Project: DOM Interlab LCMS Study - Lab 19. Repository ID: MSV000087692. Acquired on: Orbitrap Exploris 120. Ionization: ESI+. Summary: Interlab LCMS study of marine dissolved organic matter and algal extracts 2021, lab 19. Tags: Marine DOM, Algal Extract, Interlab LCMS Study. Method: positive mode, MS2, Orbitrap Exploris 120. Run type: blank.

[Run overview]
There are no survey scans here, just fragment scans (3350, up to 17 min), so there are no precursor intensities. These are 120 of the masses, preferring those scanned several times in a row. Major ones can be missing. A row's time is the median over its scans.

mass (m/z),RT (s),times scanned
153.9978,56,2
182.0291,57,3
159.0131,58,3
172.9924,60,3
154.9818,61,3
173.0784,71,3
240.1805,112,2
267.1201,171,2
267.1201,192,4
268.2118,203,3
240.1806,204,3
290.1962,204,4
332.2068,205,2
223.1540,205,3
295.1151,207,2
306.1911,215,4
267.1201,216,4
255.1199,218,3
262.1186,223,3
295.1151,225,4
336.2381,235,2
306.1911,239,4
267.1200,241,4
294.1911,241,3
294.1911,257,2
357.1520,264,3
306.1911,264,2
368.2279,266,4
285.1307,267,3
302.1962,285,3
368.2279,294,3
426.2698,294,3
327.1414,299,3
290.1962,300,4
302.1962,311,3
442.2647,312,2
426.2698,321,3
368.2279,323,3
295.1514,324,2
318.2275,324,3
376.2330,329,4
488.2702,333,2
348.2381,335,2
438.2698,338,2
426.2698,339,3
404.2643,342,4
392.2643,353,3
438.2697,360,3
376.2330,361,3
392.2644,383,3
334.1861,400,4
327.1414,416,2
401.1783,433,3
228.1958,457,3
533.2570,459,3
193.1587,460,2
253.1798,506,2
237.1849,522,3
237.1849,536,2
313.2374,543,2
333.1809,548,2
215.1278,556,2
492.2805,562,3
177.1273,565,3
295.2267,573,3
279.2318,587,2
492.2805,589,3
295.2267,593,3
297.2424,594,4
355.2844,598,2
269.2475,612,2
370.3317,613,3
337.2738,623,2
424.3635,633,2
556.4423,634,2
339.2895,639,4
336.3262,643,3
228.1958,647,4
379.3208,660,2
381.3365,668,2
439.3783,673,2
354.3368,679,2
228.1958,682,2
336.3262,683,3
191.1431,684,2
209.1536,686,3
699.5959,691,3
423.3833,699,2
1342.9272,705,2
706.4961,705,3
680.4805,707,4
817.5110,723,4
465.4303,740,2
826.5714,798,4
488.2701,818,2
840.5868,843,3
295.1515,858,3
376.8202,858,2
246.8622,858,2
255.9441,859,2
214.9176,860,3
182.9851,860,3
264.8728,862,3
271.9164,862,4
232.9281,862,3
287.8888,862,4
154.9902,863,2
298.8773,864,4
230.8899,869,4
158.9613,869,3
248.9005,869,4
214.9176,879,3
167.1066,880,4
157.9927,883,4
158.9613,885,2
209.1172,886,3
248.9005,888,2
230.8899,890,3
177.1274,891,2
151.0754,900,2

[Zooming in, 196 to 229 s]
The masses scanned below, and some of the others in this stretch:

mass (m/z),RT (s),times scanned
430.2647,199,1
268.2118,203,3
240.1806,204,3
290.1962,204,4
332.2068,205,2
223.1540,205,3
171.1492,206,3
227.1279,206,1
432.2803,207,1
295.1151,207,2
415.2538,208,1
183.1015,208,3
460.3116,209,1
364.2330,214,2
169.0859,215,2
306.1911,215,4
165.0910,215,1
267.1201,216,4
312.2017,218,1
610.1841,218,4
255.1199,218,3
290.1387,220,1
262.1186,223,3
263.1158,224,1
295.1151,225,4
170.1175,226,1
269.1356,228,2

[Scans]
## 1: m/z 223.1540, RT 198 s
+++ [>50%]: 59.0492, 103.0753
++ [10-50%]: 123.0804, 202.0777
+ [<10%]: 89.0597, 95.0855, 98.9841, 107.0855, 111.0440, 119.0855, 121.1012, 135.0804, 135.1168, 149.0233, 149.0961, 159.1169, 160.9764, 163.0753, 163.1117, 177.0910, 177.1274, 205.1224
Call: [M+H]+ of C10H22O5; best candidate, uncertain: Tetraglyme, COCCOCCOCCOCCOC. Class: Organooxygen compounds.
Peak formulas, by exact mass:
- 59.0492 = C3H7O+
- 89.0597 = C4H9O2+
- 95.0855 = C7H11+
- 103.0753 = C5H11O2+
- 107.0855 = C8H11+
- 111.0440 = C6H7O2+
- 119.0855 = C9H11+
- 135.0804 = C9H11O+
Candidates for C10H22O5 [M+H]+, with the chance of each:
- 62% Tetraglyme, COCCOCCOCCOCCOC
- 38% not listed

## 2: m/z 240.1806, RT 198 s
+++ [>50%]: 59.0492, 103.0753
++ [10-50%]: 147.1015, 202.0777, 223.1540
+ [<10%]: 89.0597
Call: Appears at about the same time as scan 1, and together they fit one molecule, C10H22O5, as [M+H]+ there and [M+NH4]+ here. Tetraglyme, COCCOCCOCCOCCOC; C10H22O5, [M+NH4]+. No standard was run.
Peak formulas, by exact mass:
- 59.0492 = C3H7O+
- 89.0597 = C4H9O2+ (piece *COCCOC)
- 103.0753 = C5H11O2+ (piece *CCOCCOC)
- 147.1015 = C7H15O3+ (piece *CCOCCOCCOC)
- 223.1540 = C10H23O5+ (loss of NH3)
Candidates for C10H22O5 [M+NH4]+, with the chance of each:
- 98% Tetraglyme, COCCOCCOCCOCCOC
- 2% not listed

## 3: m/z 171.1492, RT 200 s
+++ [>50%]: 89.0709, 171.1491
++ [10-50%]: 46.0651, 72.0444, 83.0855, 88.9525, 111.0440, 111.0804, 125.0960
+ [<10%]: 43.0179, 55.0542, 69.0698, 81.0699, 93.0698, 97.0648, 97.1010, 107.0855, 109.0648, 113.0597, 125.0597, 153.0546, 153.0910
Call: Likely formula C9H18N2O ([M+H]+, ion C9H19N2O+).
Peak formulas, by exact mass:
- 43.0179 = C2H3O+
- 46.0651 = C2H8N+
- 55.0542 = C4H7+
- 69.0698 = C5H9+
- 72.0444 = C3H6NO+ (loss of C6H13N)
- 81.0699 = C6H9+ (loss of C3H10N2O)
- 83.0855 = C6H11+ (loss of C3H8N2O)
- 89.0709 = C3H9N2O+ (loss of C6H10)
- 93.0698 = C7H9+
- 97.0648 = C6H9O+ (loss of C3H10N2)
- 97.1010 = C7H13+ (loss of C2H6N2O)
- 107.0855 = C8H11+
- 111.0804 = C7H11O+ (loss of C2H8N2)
- 171.1491 = precursor
Candidates for C9H18N2O [M+H]+, with the chance of each:
- 36% 3-Cyclohexyl-1,1-dimethylurea, CN(C)C(=O)NC1CCCCC1
- 64% not listed

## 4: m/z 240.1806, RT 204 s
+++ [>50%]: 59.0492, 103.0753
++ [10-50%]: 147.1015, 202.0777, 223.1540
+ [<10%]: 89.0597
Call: Elutes with scan 1, and together they fit one molecule, C10H22O5, as [M+H]+ there and [M+NH4]+ here. Tetraglyme, COCCOCCOCCOCCOC; C10H22O5, [M+NH4]+. No standard was run. Class: Organooxygen compounds.
Peak formulas, by exact mass:
- 59.0492 = C3H7O+
- 89.0597 = C4H9O2+ (piece *COCCOC)
- 103.0753 = C5H11O2+ (piece *CCOCCOC)
- 147.1015 = C7H15O3+ (piece *CCOCCOCCOC)
- 223.1540 = C10H23O5+ (loss of NH3)
Candidates for C10H22O5 [M+NH4]+, with the chance of each:
- 98% Tetraglyme, COCCOCCOCCOCCOC
- 2% not listed

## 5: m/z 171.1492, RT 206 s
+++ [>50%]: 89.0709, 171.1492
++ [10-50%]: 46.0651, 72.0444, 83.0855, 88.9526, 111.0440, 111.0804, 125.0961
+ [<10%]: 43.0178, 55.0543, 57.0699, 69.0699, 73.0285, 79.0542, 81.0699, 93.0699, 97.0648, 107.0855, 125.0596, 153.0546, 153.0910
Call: Likely formula C9H18N2O ([M+H]+, ion C9H19N2O+).
Peak formulas, by exact mass:
- 43.0178 = C2H3O+
- 46.0651 = C2H8N+
- 55.0543 = C4H7+
- 57.0699 = C4H9+
- 69.0699 = C5H9+
- 72.0444 = C3H6NO+ (loss of C6H13N)
- 79.0542 = C6H7+
- 81.0699 = C6H9+ (loss of C3H10N2O)
- 83.0855 = C6H11+ (loss of C3H8N2O)
- 89.0709 = C3H9N2O+ (loss of C6H10)
- 93.0699 = C7H9+
- 97.0648 = C6H9O+ (loss of C3H10N2)
- 107.0855 = C8H11+
- 111.0804 = C7H11O+ (loss of C2H8N2)
- 171.1492 = precursor
Candidates for C9H18N2O [M+H]+, with the chance of each:
- 36% 3-Cyclohexyl-1,1-dimethylurea, CN(C)C(=O)NC1CCCCC1
- 64% not listed

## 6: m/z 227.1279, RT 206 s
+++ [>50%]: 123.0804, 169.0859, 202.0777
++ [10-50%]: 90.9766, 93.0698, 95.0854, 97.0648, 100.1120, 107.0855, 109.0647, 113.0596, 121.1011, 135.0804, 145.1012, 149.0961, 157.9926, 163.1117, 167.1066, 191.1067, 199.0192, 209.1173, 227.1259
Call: Composition C12H19O4+; not identified further.
Peak formulas, by exact mass:
- 93.0698 = C7H9+
- 95.0854 = C7H11+
- 97.0648 = C6H9O+
- 107.0855 = C8H11+
- 109.0647 = C7H9O+
- 113.0596 = C6H9O2+
- 135.0804 = C9H11O+ (loss of C3H8O3)
- 145.1012 = C11H13+
- 149.0961 = C10H13O+ (loss of C2H6O3)
- 163.1117 = C11H15O+ (loss of CH2O2 + H2O)
- 167.1066 = C10H15O2+ (loss of C2H4O2)
- 169.0859 = C9H13O3+ (loss of C3H6O)
- 191.1067 = C12H15O2+ (loss of 2 H2O)
- 209.1173 = C12H17O3+ (loss of H2O)
- 227.1259 = precursor

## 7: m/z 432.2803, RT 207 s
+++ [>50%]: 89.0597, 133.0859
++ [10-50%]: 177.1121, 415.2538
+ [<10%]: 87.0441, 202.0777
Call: [M+NH4]+ of C18H38O10, probably Nonaethylene glycol, OCCOCCOCCOCCOCCOCCOCCOCCOCCO. Class: Organooxygen compounds.
Peak formulas, by exact mass:
- 87.0441 = C4H7O2+
- 89.0597 = C4H9O2+ (piece *CCOCCO)
- 133.0859 = C6H13O3+ (piece *CCOCCOCCO)
- 177.1121 = C8H17O4+ (piece *CCOCCOCCOCCO)
- 415.2538 = C18H39O10+ (loss of NH3)
Candidates for C18H38O10 [M+NH4]+, with the chance of each:
- 88% Nonaethylene glycol, OCCOCCOCCOCCOCCOCCOCCOCCOCCO
- 12% not listed

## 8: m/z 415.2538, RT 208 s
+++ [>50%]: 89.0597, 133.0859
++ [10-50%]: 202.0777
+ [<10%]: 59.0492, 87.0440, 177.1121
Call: Appears at about the same time as scan 7, and the two masses fit one molecule, C18H38O10, as [M+NH4]+ there and [M+H]+ here. Nonaethylene glycol, OCCOCCOCCOCCOCCOCCOCCOCCOCCO; C18H38O10, [M+H]+. No standard was run. Class: Organooxygen compounds.
Peak formulas, by exact mass:
- 59.0492 = C3H7O+
- 87.0440 = C4H7O2+
- 89.0597 = C4H9O2+ (piece *CCOCCO)
- 133.0859 = C6H13O3+ (piece *CCOCCOCCO)
- 177.1121 = C8H17O4+ (piece *CCOCCOCCOCCO)
Candidates for C18H38O10 [M+H]+, with the chance of each:
- 91% Nonaethylene glycol, OCCOCCOCCOCCOCCOCCOCCOCCOCCO
- 9% not listed

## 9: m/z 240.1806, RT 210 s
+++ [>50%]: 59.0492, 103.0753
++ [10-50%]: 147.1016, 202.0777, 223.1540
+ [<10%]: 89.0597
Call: This mass peaks at the same time as that of scan 1, and together they fit one molecule, C10H22O5, as [M+H]+ there and [M+NH4]+ here. Tetraglyme, COCCOCCOCCOCCOC; C10H22O5, [M+NH4]+. No standard was run. Class: Organooxygen compounds.
Peak formulas, by exact mass:
- 59.0492 = C3H7O+
- 89.0597 = C4H9O2+ (piece *COCCOC)
- 103.0753 = C5H11O2+ (piece *CCOCCOC)
- 147.1016 = C7H15O3+ (piece *CCOCCOCCOC)
- 223.1540 = C10H23O5+ (loss of NH3)
Candidates for C10H22O5 [M+NH4]+, with the chance of each:
- 98% Tetraglyme, COCCOCCOCCOCCOC
- 2% not listed

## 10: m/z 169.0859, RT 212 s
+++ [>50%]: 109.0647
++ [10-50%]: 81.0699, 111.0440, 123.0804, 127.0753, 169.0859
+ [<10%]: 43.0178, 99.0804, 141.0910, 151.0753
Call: Composition C9H13O3+; not identified further.
Peak formulas, by exact mass:
- 43.0178 = C2H3O+
- 81.0699 = C6H9+ (loss of C3H4O3)
- 99.0804 = C6H11O+ (loss of C3H2O2)
- 109.0647 = C7H9O+ (loss of C2H4O2)
- 111.0440 = C6H7O2+ (loss of C3H6O)
- 127.0753 = C7H11O2+ (loss of C2H2O)
- 141.0910 = C8H13O2+ (loss of CO)
- 151.0753 = C9H11O2+ (loss of H2O)
- 169.0859 = precursor

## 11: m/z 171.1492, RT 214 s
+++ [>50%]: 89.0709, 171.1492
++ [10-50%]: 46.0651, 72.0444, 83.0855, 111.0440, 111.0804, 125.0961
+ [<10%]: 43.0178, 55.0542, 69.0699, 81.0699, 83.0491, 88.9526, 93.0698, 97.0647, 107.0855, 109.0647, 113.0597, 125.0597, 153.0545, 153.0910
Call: Likely formula C9H18N2O ([M+H]+, ion C9H19N2O+).
Peak formulas, by exact mass:
- 43.0178 = C2H3O+
- 46.0651 = C2H8N+
- 55.0542 = C4H7+
- 69.0699 = C5H9+
- 72.0444 = C3H6NO+ (loss of C6H13N)
- 81.0699 = C6H9+ (loss of C3H10N2O)
- 83.0491 = C5H7O+ (loss of C4H12N2)
- 83.0855 = C6H11+ (loss of C3H8N2O)
- 89.0709 = C3H9N2O+ (loss of C6H10)
- 93.0698 = C7H9+
- 97.0647 = C6H9O+ (loss of C3H10N2)
- 107.0855 = C8H11+
- 111.0804 = C7H11O+ (loss of C2H8N2)
- 171.1492 = precursor
Candidates for C9H18N2O [M+H]+, with the chance of each:
- 23% 3-Cyclohexyl-1,1-dimethylurea, CN(C)C(=O)NC1CCCCC1
- 77% not listed

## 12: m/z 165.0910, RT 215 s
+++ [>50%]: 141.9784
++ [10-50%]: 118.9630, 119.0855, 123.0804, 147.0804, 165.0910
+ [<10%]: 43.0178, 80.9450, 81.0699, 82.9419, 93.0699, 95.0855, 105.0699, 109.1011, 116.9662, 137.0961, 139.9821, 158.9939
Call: Composition C10H13O2+; not identified further.

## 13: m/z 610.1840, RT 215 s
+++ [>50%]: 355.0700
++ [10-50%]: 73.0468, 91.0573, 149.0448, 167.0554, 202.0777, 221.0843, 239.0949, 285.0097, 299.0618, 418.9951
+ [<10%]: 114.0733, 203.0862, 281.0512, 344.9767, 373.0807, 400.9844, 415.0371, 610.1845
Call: Reads as siloxane background ion.

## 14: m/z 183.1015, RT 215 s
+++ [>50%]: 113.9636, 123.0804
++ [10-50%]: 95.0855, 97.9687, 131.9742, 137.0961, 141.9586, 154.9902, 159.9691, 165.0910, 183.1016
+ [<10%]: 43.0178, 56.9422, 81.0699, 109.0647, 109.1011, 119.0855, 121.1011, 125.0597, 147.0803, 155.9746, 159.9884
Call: Composition C10H15O3+; not identified further. This scan alone may not settle the call. Much of the strong signal is not assigned to this ion.

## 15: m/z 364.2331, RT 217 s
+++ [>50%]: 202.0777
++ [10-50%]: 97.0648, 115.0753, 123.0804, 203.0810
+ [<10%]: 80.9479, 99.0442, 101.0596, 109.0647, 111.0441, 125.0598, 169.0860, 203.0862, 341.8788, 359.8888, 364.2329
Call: By mass alone: 125.0598 C7H9O2+, 115.0753 C6H11O2+, 109.0647 C7H9O+, 101.0596 C5H9O2+, 99.0442 C5H7O2+, 97.0648 C6H9O+.

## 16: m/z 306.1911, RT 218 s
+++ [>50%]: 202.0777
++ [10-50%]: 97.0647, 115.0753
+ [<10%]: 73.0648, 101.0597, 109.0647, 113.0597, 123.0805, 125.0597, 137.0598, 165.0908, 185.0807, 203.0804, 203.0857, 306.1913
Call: Ion formula probably C14H28NO6+. This spectrum alone may not be enough to confirm it. Much of the strong signal is not assigned to this ion.

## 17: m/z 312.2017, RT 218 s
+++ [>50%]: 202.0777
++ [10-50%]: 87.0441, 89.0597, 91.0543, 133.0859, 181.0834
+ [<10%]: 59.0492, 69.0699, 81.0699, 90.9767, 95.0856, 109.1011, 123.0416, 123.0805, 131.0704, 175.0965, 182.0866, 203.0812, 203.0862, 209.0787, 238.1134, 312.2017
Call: Ion formula probably C13H30NO7+. This spectrum alone may not be enough to confirm it. Much of the strong signal is not assigned to this ion.

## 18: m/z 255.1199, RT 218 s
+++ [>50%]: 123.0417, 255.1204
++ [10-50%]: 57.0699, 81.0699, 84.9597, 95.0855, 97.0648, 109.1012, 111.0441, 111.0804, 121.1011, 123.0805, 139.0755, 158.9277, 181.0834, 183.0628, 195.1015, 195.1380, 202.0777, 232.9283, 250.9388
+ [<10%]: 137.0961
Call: Ion formula probably C11H20NaO5+. This spectrum alone may not be enough to confirm it.
Peak formulas, by exact mass:
- 57.0699 = C4H9+
- 81.0699 = C6H9+
- 95.0855 = C7H11+
- 97.0648 = C6H9O+
- 109.1012 = C8H13+
- 111.0441 = C6H7O2+
- 111.0804 = C7H11O+
- 123.0417 = C5H8NaO2+
- 139.0755 = C8H11O2+
- 181.0834 = C8H14NaO3+ (loss of C3H6O2)
- 183.0628 = C7H12NaO4+ (loss of C4H8O)
- 195.1015 = C11H15O3+
- 255.1204 = precursor

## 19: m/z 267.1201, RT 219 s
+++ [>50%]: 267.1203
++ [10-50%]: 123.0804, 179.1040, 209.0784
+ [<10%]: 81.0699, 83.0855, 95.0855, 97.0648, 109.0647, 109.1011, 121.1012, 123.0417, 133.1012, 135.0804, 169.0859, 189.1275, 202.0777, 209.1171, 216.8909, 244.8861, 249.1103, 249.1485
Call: Likely formula C12H20O5 ([M+Na]+, ion C12H20NaO5+). This scan alone may not settle the call.
Peak formulas, by exact mass:
- 81.0699 = C6H9+
- 83.0855 = C6H11+
- 95.0855 = C7H11+
- 97.0648 = C6H9O+
- 109.0647 = C7H9O+
- 109.1011 = C8H13+
- 123.0417 = C5H8NaO2+
- 133.1012 = C10H13+
- 135.0804 = C9H11O+
- 169.0859 = C9H13O3+ (loss of C3H7NaO2)
- 179.1040 = C9H16NaO2+ (loss of C3H4O3)
- 209.0784 = C9H14NaO4+ (loss of C3H6O)
- 209.1171 = C12H17O3+
- 249.1103 = C12H18NaO4+ (loss of H2O)
- 267.1203 = precursor

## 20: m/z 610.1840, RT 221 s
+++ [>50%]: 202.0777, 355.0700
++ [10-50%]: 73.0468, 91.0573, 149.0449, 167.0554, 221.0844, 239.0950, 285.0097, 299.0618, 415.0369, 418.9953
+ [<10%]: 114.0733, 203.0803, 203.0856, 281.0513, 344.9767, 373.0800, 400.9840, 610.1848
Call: Reads as siloxane background ion.

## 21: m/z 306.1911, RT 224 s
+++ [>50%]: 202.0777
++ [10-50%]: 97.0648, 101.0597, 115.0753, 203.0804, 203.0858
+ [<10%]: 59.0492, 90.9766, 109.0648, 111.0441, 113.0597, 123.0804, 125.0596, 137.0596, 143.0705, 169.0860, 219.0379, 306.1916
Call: Ion formula probably C14H28NO6+. This spectrum alone may not be enough to confirm it. Much of the strong signal is not assigned to this ion.

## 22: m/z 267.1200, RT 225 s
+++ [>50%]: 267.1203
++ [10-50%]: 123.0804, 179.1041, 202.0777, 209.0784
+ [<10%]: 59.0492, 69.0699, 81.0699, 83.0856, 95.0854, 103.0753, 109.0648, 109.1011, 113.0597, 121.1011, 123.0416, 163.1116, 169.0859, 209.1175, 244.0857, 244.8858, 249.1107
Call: Likely formula C12H20O5 ([M+Na]+, ion C12H20NaO5+).
Peak formulas, by exact mass:
- 59.0492 = C3H7O+
- 69.0699 = C5H9+
- 81.0699 = C6H9+
- 83.0856 = C6H11+
- 95.0854 = C7H11+
- 103.0753 = C5H11O2+
- 109.0648 = C7H9O+
- 109.1011 = C8H13+
- 113.0597 = C6H9O2+
- 123.0416 = C5H8NaO2+
- 163.1116 = C11H15O+
- 169.0859 = C9H13O3+ (loss of C3H7NaO2)
- 179.1041 = C9H16NaO2+ (loss of C3H4O3)
- 209.0784 = C9H14NaO4+ (loss of C3H6O)
- 209.1175 = C12H17O3+
- 249.1107 = C12H18NaO4+ (loss of H2O)
- 267.1203 = precursor

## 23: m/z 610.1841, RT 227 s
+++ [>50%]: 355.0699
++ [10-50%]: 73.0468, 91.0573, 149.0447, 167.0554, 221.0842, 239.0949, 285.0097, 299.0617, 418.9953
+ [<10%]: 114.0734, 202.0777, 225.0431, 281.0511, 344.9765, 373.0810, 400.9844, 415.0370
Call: Reads as siloxane background ion.

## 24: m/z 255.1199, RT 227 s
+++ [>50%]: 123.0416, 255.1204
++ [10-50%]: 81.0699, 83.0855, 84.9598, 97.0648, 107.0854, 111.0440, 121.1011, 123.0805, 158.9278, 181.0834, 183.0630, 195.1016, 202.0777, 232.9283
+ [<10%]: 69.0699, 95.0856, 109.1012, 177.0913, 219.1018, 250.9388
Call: By mass alone: 109.1012 C8H13+, 97.0648 C6H9O+, 95.0856 C7H11+, 83.0855 C6H11+, 81.0699 C6H9+, 69.0699 C5H9+.

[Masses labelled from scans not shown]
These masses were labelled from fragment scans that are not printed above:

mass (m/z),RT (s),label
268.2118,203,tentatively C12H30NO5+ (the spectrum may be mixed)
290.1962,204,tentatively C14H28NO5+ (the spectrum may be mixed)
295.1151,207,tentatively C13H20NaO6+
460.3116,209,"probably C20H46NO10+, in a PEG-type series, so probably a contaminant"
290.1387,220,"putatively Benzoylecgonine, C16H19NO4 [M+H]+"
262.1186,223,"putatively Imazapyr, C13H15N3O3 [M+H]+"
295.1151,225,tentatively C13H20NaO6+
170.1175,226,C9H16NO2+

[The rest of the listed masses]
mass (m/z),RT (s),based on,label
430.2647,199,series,"likely an ethoxylated polymer, one of a series 44.026 Da apart in neutral mass"
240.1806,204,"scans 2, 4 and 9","Tetraglyme, C10H22O5 [M+NH4]+, usually a lab contaminant"
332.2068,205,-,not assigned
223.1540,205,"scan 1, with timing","probably [M+H]+ of the molecule that gives 240.1806 (Tetraglyme), usually a lab contaminant"
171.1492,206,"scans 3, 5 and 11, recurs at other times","probably C9H18N2O [M+H]+ (perhaps background, or a peak's tail)"
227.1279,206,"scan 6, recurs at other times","C12H19O4+ (perhaps background, or a peak's tail)"
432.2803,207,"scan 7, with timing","probably [M+NH4]+ of the molecule that gives 415.2538 (Nonaethylene glycol), usually a lab contaminant"
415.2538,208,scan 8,"Nonaethylene glycol, C18H38O10 [M+H]+, usually a lab contaminant"
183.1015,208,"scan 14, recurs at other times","probably C10H15O3+ (the spectrum may be mixed) (perhaps background, or a peak's tail)"
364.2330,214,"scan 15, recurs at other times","not assigned (perhaps background, or a peak's tail)"
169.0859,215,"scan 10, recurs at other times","C9H13O3+ (perhaps background, or a peak's tail)"
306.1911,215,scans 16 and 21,tentatively C14H28NO6+ (the spectrum may be mixed)
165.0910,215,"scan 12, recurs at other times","probably C10H13O2+ (perhaps background, or a peak's tail)"
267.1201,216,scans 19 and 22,probably C12H20O5 [M+Na]+
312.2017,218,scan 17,tentatively C13H30NO7+ (the spectrum may be mixed)
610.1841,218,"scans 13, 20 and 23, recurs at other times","probably a siloxane background ion (perhaps background, or a peak's tail)"
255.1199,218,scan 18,tentatively C11H20NaO5+
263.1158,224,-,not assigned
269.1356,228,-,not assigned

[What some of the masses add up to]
- At 204 s, 2 masses probably come from one molecule, Tetraglyme (C10H22O5), usually a lab contaminant: 240.1806 [M+NH4]+ and 223.1540 [M+H]+.
- At 208 s, 2 masses probably come from one molecule, Nonaethylene glycol (C18H38O10), usually a lab contaminant: 415.2538 [M+H]+ and 432.2803 [M+NH4]+.